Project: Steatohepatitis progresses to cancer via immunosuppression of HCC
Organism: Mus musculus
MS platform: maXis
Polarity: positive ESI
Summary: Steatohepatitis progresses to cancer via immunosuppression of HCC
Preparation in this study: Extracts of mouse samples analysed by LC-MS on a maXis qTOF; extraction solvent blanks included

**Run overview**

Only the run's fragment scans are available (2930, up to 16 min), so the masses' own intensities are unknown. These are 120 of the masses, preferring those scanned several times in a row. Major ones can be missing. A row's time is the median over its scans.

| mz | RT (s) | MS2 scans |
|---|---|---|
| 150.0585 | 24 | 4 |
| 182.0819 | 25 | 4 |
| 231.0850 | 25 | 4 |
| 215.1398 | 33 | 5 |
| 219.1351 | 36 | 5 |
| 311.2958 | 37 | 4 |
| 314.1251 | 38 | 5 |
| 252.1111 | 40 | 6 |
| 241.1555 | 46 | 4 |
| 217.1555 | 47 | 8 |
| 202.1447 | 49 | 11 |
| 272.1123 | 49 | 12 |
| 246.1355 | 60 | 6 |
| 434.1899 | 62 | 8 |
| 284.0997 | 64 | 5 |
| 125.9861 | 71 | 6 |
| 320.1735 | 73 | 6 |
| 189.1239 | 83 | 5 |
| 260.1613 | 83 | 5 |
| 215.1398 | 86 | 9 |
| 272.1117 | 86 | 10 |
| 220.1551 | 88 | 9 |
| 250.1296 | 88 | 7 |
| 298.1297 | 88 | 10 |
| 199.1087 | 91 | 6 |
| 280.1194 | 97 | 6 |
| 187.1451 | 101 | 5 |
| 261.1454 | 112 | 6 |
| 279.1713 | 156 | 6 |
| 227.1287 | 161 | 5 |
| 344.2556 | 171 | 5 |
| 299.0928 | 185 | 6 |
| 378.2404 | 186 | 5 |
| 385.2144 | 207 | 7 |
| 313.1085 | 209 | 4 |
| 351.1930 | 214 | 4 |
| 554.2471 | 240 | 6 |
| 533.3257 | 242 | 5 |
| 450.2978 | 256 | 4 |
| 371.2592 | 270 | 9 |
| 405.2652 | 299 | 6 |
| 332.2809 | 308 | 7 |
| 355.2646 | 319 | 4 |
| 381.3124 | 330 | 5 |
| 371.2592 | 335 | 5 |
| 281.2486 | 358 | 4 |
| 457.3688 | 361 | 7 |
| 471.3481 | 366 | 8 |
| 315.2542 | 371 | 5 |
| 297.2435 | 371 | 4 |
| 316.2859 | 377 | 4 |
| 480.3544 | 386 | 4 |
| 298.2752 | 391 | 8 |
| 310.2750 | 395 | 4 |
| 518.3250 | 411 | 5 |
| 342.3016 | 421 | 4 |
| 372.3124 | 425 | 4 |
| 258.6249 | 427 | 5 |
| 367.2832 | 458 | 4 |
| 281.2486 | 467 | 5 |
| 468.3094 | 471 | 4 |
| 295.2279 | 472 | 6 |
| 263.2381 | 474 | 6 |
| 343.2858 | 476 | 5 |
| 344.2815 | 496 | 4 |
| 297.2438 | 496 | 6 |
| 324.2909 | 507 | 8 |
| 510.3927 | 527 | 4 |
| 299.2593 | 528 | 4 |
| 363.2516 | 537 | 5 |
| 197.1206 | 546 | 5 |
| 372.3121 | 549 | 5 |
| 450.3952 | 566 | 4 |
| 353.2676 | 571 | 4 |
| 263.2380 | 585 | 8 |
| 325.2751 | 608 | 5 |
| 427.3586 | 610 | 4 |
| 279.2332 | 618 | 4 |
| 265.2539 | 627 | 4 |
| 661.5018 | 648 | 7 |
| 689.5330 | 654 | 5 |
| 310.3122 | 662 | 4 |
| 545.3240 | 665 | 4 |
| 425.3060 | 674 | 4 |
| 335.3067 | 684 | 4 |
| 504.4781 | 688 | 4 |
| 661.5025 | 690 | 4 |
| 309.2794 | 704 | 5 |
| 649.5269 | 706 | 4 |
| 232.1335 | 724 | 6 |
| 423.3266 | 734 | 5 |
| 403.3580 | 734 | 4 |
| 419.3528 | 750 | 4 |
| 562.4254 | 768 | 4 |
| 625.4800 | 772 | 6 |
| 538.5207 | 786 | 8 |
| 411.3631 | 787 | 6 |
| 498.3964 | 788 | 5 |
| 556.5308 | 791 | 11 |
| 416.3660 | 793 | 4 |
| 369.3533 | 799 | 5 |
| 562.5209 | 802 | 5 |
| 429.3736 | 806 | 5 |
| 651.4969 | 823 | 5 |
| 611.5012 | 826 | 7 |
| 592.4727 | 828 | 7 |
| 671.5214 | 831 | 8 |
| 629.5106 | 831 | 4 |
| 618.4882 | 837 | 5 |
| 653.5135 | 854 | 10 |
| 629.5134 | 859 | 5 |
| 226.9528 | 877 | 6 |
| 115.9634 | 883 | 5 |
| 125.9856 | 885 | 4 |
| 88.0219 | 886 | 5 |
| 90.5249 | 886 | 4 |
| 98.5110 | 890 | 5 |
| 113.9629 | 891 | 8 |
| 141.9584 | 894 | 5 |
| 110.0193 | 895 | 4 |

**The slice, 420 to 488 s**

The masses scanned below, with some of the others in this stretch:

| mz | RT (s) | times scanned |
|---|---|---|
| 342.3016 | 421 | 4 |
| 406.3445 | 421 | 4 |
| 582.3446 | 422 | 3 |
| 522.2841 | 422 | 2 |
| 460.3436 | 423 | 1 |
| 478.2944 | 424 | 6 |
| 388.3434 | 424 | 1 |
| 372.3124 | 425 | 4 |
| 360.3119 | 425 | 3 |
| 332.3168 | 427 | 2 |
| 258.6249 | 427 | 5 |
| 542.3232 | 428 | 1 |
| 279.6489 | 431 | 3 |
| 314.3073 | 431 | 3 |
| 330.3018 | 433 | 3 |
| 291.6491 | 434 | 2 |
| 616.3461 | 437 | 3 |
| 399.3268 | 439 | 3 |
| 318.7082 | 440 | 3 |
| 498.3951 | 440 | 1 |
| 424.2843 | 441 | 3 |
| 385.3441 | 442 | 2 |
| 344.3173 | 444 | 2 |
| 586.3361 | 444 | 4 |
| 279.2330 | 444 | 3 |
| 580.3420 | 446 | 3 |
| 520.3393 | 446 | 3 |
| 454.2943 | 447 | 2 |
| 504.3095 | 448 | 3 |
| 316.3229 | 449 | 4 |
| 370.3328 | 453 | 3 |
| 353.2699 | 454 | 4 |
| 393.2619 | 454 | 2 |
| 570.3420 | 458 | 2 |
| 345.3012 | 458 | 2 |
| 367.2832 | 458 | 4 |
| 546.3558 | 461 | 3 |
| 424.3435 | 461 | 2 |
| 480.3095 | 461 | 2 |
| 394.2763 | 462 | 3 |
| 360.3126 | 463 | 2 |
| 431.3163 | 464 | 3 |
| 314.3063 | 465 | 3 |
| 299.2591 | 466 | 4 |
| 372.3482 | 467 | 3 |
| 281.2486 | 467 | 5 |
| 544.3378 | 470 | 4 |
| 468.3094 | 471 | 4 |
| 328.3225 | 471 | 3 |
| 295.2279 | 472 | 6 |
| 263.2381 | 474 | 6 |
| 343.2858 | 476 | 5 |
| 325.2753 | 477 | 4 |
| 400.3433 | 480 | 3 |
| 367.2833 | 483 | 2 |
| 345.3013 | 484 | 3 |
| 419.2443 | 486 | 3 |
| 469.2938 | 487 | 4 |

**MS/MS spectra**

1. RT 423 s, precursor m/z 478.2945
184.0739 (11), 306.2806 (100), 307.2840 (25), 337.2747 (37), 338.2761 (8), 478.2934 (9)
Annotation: Composition C23H45NO7P+; not identified further.
Peak formulas, by exact mass: 184.0739: C5H15NO4P+; 306.2806: C20H36NO+; 337.2747: C21H37O3+; 478.2934: C23H45NO7P+ precursor

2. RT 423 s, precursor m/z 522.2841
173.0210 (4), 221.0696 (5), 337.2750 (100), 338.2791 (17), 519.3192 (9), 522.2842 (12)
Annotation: Composition C24H45NO9P+; not identified further.
Peak formulas, by exact mass: 173.0210: C3H10O6P+; 337.2750: C21H37O3+; 522.2842: C24H45NO9P+ precursor

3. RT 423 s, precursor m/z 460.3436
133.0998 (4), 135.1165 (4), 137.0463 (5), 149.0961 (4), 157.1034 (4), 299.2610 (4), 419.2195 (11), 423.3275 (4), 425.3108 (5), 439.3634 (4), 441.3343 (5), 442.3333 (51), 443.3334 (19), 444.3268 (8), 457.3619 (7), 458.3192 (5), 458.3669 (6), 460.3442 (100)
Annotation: Tentative composition C28H46NO4+.
Peak formulas, by exact mass: 135.1165: C10H15+; 137.0463: C7H7NO2+•; 149.0961: C10H13O+; 442.3333: C28H44NO3+ (loss of H2O); 460.3442: C28H46NO4+ precursor

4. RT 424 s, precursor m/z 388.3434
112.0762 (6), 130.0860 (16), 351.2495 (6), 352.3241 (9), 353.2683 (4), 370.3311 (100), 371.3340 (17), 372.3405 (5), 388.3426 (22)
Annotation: Ion C22H46NO4+, likely [M+H]+ of C22H45NO4; structure open.
Peak formulas, by exact mass: 112.0762: C6H10NO+; 130.0860: C6H12NO2+; 370.3311: C22H44NO3+ (loss of H2O); 388.3426: C22H46NO4+ precursor

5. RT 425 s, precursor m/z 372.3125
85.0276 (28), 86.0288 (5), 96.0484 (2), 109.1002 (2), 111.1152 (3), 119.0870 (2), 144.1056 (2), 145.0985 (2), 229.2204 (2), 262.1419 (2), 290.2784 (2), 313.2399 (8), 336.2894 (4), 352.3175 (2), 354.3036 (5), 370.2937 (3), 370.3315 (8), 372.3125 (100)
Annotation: Composition C21H42NO4+; not identified further. Class: Fatty Acyls.
Peak formulas, by exact mass: 85.0276: C4H5O2+; 109.1002: C8H13+; 336.2894: C21H38NO2+ (loss of 2 H2O); 372.3125: C21H42NO4+ precursor

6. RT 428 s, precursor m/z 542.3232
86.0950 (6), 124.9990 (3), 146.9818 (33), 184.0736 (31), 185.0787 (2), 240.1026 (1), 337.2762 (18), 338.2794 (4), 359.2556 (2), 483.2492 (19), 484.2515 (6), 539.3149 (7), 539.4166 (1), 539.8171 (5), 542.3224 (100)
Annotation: Composition C26H50NNaO7P+; not identified further.
Peak formulas, by exact mass: 146.9818: C2H5NaO4P+; 240.1026: C15H14NO2+; 337.2762: C24H35N+•; 359.2556: C21H36NaO3+; 483.2492: C23H41NaO7P+ (loss of C3H9N); 542.3224: C26H50NNaO7P+ precursor

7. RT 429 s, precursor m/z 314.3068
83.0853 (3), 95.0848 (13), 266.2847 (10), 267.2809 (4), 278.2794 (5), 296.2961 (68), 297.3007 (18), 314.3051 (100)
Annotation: Ion C19H40NO2+, likely [M+H]+ of C19H39NO2; structure open.
Peak formulas, by exact mass: 83.0853: C6H11+; 95.0848: C7H11+; 266.2847: C18H36N+ (loss of CH4O2); 296.2961: C19H38NO+ (loss of H2O); 314.3051: C19H40NO2+ precursor

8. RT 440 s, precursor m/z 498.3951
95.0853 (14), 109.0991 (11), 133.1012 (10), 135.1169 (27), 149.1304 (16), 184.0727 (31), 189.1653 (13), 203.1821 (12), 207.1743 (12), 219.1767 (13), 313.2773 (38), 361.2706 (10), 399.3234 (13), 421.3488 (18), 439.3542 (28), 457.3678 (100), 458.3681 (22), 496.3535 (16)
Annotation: Fragments with one fitting formula: 135.1169 C10H15+, 133.1012 C10H13+, 95.0853 C7H11+.

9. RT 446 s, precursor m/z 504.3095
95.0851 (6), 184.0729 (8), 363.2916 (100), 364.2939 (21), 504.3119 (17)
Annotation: Composition C25H47NO7P+; not identified further.
Peak formulas, by exact mass: 95.0851: C7H11+; 184.0729: C5H15NO4P+; 504.3119: C25H47NO7P+ precursor

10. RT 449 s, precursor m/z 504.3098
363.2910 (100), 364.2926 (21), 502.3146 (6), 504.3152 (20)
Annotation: [M+H]+ of LPE 20:3, C25H46NO7P (rule-based lipid annotation).
Peak formulas, by exact mass: 363.2910: C23H39O3+

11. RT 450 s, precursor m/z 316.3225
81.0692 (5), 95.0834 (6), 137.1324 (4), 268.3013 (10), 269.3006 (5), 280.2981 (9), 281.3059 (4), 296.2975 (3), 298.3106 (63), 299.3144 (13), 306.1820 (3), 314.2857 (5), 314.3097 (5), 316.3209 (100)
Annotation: Composition C19H42NO2+; not identified further.
Peak formulas, by exact mass: 81.0692: C6H9+; 137.1324: C10H17+; 280.2981: C19H38N+ (loss of 2 H2O); 298.3106: C19H40NO+ (loss of H2O); 316.3209: C19H42NO2+ precursor

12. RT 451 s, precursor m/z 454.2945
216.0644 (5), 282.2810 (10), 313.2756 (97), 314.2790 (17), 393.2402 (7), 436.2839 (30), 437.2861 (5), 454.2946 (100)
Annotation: Fragments are those of a lysophosphatidylethanolamine. Mass fits LPE 16:0, C21H44NO7P, as [M+H]+.
Peak formulas, by exact mass: 393.2402: C19H38O6P+ (loss of C2H7NO); 436.2839: C21H43NO6P+ (loss of H2O); 454.2946: C21H45NO7P+ precursor

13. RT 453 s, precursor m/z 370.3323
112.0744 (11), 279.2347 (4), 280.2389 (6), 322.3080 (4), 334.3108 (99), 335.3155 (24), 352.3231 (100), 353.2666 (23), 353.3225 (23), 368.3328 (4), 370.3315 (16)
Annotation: Composition C22H44NO3+; not identified further.

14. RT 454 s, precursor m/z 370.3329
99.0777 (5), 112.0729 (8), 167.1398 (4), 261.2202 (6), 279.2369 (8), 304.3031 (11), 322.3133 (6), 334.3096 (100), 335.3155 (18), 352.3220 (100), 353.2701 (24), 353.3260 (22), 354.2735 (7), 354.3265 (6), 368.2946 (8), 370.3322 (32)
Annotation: Composition C22H44NO3+; not identified further.
Peak formulas, by exact mass: 334.3096: C22H40NO+ (loss of 2 H2O); 352.3220: C22H42NO2+ (loss of H2O); 370.3322: C22H44NO3+ precursor

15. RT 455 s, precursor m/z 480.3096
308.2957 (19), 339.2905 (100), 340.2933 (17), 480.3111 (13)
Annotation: LPE 18:1, C23H46NO7P, [M+H]+; lysophosphatidylethanolamine by its class-specific fragments.
Peak formulas, by exact mass: 308.2957: C20H38NO+; 339.2905: C21H39O3+; 480.3111: C23H47NO7P+ precursor

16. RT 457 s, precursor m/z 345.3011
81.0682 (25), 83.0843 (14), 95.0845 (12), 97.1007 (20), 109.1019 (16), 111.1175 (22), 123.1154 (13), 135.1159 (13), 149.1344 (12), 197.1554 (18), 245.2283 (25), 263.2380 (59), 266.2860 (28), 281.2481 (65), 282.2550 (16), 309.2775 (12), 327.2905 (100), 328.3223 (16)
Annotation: Ion C20H41O4+, likely [M+H]+ of C20H40O4; structure open.
Peak formulas, by exact mass: 95.0845: C7H11+; 97.1007: C7H13+; 109.1019: C8H13+; 111.1175: C8H15+; 135.1159: C10H15+; 263.2380: C18H31O+; 281.2481: C18H33O2+; 309.2775: C20H37O2+ (loss of 2 H2O); 327.2905: C20H39O3+ (loss of H2O)

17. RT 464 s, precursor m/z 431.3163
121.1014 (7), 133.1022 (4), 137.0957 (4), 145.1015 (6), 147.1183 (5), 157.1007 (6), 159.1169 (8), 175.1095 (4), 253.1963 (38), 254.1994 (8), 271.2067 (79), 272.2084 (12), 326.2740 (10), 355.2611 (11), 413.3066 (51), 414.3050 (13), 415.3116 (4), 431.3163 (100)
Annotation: Composition C27H43O4+; not identified further.
Peak formulas, by exact mass: 121.1014: C9H13+; 137.0957: C9H13O+; 145.1015: C11H13+; 157.1007: C12H13+; 159.1169: C12H15+; 253.1963: C19H25+; 271.2067: C19H27O+; 355.2611: C24H35O2+ (loss of C3H8O2); 413.3066: C27H41O3+ (loss of H2O); 431.3163: C27H43O4+ precursor

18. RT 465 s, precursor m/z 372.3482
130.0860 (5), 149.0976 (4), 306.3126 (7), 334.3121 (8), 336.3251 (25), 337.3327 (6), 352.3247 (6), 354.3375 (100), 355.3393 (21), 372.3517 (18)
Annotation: Ion C22H46NO3+, likely [M+H]+ of C22H45NO3; structure open.
Peak formulas, by exact mass: 130.0860: C6H12NO2+; 336.3251: C22H42NO+ (loss of 2 H2O); 354.3375: C22H44NO2+ (loss of H2O)

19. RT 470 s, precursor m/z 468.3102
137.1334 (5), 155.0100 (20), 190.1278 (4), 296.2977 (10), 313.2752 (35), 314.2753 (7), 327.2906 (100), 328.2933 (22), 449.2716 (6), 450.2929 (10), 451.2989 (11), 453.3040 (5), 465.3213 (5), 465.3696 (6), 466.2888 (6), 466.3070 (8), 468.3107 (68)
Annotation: LPE 17:0, C22H46NO7P, [M+H]+; lysophosphatidylethanolamine by its class-specific fragments.
Peak formulas, by exact mass: 155.0100: C3H8O5P+; 313.2752: C19H37O3+; 327.2906: C20H39O3+; 468.3107: C22H47NO7P+ precursor

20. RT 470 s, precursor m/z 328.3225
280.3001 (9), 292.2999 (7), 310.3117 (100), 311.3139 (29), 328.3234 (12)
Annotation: Ion C20H42NO2+, likely [M+H]+ of C20H41NO2; structure open.
Peak formulas, by exact mass: 280.3001: C19H38N+ (loss of CH4O2); 292.2999: C20H38N+ (loss of 2 H2O); 310.3117: C20H40NO+ (loss of H2O); 328.3234: C20H42NO2+ precursor

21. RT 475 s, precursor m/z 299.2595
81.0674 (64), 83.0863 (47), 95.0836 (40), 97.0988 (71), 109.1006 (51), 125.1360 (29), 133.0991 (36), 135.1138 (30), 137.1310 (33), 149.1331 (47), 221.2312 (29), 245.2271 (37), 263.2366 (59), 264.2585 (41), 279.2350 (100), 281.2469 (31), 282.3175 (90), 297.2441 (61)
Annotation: Composition C18H35O3+; not identified further. Some main peaks are unassigned, so the spectrum may be mixed.

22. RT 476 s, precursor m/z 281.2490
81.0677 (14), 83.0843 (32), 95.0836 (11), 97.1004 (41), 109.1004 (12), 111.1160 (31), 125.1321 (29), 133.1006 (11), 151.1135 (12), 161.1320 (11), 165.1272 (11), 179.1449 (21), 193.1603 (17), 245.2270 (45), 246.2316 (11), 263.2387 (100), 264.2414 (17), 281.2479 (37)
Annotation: Composition C18H33O2+; not identified further. This scan alone may not settle the call.

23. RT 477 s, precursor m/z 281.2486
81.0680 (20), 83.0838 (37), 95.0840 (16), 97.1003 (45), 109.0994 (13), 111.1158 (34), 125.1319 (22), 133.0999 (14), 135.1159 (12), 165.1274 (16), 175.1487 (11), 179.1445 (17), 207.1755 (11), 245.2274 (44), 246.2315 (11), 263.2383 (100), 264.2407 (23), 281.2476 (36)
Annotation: Composition C18H33O2+; not identified further. This scan alone may not settle the call.

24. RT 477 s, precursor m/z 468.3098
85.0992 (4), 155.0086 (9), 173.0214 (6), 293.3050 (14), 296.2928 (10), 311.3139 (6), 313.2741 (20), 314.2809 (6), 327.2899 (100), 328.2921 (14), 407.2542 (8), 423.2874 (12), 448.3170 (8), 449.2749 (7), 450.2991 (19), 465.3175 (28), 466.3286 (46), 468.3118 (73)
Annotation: [M+H]+ of LPE 17:0, C22H46NO7P (rule-based lipid annotation).
Peak formulas, by exact mass: 173.0214: C3H10O6P+; 313.2741: C19H37O3+; 327.2899: C20H39O3+; 407.2542: C20H40O6P+ (loss of C2H7NO); 423.2874: C21H44O6P+ (loss of CH3NO); 450.2991: C22H45NO6P+ (loss of H2O); 468.3118: C22H47NO7P+ precursor

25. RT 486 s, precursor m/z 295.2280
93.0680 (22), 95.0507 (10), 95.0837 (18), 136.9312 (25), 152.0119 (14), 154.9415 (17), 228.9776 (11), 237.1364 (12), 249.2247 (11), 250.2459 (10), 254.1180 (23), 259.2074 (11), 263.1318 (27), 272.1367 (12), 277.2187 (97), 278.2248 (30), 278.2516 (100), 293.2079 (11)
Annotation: Tentative composition C18H31O3+. Some main peaks are unassigned, so the spectrum may be mixed.

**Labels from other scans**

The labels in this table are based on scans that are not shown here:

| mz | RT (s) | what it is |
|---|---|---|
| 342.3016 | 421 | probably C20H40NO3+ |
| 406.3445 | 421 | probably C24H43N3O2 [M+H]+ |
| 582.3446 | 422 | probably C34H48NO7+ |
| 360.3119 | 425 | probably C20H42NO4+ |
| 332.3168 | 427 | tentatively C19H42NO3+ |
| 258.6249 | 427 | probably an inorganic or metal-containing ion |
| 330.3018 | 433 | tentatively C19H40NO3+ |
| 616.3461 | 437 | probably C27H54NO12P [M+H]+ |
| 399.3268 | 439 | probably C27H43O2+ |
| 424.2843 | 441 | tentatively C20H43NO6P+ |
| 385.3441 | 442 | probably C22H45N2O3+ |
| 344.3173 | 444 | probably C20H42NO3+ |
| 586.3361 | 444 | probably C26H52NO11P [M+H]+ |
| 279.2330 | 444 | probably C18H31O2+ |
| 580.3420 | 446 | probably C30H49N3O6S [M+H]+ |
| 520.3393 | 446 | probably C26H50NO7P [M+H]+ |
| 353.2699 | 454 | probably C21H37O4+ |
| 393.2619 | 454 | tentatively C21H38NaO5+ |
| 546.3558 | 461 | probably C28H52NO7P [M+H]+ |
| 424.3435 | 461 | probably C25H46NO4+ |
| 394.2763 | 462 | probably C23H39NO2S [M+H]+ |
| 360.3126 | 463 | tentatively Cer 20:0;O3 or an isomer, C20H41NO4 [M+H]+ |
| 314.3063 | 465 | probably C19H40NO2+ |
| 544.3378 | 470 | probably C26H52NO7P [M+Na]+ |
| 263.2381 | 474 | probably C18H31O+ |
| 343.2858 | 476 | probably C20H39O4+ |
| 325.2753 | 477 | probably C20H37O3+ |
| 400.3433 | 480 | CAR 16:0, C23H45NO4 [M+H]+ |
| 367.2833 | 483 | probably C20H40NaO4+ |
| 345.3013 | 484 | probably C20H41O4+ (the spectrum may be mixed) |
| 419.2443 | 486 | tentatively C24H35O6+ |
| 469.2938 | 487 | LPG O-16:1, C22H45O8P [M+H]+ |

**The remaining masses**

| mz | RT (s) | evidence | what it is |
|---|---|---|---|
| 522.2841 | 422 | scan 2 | C24H45NO9P+ |
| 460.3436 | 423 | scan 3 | tentatively C28H46NO4+ |
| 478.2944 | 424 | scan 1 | C23H45NO7P+ |
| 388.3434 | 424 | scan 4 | probably C22H45NO4 [M+H]+ |
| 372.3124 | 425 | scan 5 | C21H42NO4+ |
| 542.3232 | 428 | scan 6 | C26H50NNaO7P+ |
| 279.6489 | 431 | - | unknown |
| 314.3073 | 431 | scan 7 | probably C19H39NO2 [M+H]+ |
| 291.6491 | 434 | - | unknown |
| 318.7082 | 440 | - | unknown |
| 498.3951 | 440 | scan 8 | unknown |
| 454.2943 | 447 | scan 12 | LPE 16:0, C21H44NO7P [M+H]+ |
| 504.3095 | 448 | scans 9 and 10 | LPE 20:3, C25H46NO7P [M+H]+ |
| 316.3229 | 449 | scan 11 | C19H42NO2+ |
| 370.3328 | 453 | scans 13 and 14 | probably C22H44NO3+ |
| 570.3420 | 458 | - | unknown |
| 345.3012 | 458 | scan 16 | probably C20H40O4 [M+H]+ |
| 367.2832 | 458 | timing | probably [M+Na]+ of the molecule that gives 345.3012 (C20H40O4) |
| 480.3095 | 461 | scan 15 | LPE 18:1, C23H46NO7P [M+H]+ |
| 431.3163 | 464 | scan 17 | C27H43O4+ |
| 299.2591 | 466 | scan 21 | probably C18H35O3+ (the spectrum may be mixed) |
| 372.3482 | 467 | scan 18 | probably C22H45NO3 [M+H]+ |
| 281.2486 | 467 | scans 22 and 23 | probably C18H33O2+ |
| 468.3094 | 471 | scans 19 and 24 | LPE 17:0, C22H46NO7P [M+H]+ |
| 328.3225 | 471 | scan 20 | probably C20H41NO2 [M+H]+ |
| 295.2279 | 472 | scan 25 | tentatively C18H31O3+ (the spectrum may be mixed) |

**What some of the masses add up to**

- At 458 s, 2 masses probably come from one molecule, C20H40O4: 345.3012 [M+H]+ and 367.2832 [M+Na]+.